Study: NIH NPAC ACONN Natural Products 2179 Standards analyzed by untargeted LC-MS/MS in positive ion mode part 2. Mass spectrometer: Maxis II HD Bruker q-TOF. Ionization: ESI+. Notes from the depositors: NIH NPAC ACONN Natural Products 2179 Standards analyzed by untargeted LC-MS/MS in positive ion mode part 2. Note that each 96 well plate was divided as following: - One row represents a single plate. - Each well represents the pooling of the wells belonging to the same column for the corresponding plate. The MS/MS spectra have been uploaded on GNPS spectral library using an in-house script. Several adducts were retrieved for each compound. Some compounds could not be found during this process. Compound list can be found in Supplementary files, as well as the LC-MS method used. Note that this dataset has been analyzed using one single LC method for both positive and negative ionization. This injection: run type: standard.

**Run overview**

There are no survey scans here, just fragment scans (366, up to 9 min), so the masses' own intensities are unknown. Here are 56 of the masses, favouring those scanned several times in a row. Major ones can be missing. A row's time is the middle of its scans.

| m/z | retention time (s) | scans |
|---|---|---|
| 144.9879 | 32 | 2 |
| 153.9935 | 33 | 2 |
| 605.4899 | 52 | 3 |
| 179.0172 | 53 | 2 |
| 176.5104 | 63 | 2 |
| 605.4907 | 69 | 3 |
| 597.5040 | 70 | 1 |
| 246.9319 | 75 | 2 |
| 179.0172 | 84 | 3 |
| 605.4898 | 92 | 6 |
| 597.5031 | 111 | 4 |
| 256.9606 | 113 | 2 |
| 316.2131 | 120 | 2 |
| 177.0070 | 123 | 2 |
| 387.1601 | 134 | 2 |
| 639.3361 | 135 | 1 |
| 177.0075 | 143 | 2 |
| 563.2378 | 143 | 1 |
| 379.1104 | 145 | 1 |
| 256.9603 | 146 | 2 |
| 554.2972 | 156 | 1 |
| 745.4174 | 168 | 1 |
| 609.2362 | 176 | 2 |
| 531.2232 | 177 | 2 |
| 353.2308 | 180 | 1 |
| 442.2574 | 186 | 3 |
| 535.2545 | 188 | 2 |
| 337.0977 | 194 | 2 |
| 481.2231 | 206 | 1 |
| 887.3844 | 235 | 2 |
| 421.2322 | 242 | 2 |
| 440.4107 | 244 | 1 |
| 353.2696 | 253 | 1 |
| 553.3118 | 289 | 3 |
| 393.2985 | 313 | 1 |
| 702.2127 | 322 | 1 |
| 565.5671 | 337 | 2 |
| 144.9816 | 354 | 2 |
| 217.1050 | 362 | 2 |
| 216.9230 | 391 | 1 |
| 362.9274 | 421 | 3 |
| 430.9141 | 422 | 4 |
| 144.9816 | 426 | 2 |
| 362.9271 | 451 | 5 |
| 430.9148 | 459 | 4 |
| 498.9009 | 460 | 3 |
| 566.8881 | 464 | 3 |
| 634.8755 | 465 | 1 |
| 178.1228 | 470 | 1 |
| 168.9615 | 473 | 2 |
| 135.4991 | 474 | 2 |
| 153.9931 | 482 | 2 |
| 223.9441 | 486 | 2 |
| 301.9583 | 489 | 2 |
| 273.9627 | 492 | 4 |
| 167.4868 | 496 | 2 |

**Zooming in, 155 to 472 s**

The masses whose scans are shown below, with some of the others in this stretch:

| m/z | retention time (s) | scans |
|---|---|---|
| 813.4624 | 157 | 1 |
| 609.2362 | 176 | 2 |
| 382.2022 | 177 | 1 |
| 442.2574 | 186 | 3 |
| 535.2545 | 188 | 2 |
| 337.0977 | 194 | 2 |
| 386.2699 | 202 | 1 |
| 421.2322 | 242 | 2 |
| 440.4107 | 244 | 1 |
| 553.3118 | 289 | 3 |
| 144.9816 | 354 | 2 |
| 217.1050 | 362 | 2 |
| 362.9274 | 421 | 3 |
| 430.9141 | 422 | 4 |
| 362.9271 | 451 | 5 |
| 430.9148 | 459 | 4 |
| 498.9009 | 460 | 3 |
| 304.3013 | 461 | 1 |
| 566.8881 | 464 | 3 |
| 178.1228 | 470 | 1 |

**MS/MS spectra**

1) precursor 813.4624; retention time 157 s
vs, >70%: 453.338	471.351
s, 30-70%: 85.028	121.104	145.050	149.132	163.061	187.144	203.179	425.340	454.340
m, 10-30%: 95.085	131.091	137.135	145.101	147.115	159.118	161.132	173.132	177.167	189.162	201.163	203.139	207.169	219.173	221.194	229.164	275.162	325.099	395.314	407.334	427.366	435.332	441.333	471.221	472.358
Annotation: C42H69O15+; most likely C42H68O15 as [M+H]+. No structure assigned. Confidence 0.95.

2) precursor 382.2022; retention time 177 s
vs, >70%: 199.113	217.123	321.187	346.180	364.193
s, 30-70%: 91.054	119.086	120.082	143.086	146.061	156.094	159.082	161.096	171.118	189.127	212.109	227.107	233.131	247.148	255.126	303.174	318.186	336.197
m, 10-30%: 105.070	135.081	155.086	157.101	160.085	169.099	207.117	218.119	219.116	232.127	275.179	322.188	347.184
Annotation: Ion formula C23H28NO4+; adduct and structure open. Confidence 0.99.

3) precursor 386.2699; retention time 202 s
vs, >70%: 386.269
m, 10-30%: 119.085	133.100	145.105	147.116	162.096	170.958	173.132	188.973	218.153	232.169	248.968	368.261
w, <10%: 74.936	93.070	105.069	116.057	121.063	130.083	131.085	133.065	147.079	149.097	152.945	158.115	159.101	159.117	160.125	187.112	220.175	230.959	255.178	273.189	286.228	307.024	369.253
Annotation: Ion formula C24H36NO3+; adduct and structure open. Confidence 0.93.

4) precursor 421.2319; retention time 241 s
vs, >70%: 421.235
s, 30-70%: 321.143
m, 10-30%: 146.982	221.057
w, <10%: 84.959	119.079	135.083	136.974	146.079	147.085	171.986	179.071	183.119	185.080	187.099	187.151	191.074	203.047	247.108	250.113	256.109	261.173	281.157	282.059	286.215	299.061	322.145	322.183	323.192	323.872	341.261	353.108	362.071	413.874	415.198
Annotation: C18H39NaO7P+; most likely C18H39O7P as [M+Na]+. No structure assigned. Confidence 0.95. Class: Organic phosphoric acids and derivatives.
Chance of each structure for C18H39O7P [M+Na]+: Tri(butoxyethyl)phosphate, CCCCOCCOP(=O)(OCCOCCCC)OCCOCCCC (0.16) | not listed (0.84)

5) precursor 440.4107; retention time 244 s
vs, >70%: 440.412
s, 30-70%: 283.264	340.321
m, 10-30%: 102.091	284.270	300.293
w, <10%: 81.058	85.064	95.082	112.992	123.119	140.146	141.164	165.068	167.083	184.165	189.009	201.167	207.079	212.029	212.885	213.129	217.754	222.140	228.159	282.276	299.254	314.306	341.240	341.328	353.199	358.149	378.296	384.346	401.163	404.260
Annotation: C27H54NO3+; most likely C27H53NO3 as [M+H]+. No structure assigned. Confidence 0.93.
Chance of each structure for C27H53NO3 [M+H]+: CCCCCCCCCCCCCCCC(=O)OCCN1C(C)(C)CC(O)CC1(C)C (in silico) (0.20) | not listed (0.80)

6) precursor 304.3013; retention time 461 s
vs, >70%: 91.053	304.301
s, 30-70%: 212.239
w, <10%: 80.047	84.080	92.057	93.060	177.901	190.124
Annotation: Benzododecinium, CCCCCCCCCCCC[N+](C)(C)Cc1ccccc1 or a close isomer (C21H38N, [M]+). Confidence 0.95. Class: Benzene and substituted derivatives.
Chance of each structure for C21H38N [M]+: Benzododecinium, CCCCCCCCCCCC[N+](C)(C)Cc1ccccc1 (0.48) | not listed (0.52)

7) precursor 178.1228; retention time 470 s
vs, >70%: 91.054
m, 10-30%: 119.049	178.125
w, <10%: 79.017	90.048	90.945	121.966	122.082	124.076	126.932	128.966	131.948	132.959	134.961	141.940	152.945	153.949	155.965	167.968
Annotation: Ion formula C11H16NO+; adduct and structure open. Confidence 0.99.
Chance of each structure for C11H16NO [M]+: (2-formylphenyl)methyl-trimethylazanium, C[N+](C)(C)Cc1ccccc1C=O (0.21) | (4-formylphenyl)methyl-trimethylazanium, C[N+](C)(C)Cc1ccc(C=O)cc1 (0.21) | trimethyl-(2-oxo-1-phenylethyl)azanium, C[N+](C)(C)C(C=O)c1ccccc1 (0.05) | trimethyl(phenacyl)azanium, C[N+](C)(C)CC(=O)c1ccccc1 (0.05) | not listed (0.48)

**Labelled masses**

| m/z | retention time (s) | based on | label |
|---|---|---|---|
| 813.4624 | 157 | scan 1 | probably C42H68O15 [M+H]+ |
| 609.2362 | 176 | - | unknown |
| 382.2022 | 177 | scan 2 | C23H28NO4+ |
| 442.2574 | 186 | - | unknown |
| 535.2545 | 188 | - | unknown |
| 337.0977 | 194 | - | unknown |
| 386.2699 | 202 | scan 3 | C24H36NO3+ |
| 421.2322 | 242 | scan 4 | probably C18H39O7P [M+Na]+ |
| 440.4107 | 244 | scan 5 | probably C27H53NO3 [M+H]+ |
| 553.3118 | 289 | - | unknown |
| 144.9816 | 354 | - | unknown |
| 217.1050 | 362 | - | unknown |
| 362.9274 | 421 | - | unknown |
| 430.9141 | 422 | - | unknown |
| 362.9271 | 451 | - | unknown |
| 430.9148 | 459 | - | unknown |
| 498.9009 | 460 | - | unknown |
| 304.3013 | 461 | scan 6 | Benzododecinium or an isomer, C21H38N [M]+, usually a lab contaminant |
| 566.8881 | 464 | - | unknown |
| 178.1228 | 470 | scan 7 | C11H16NO+ |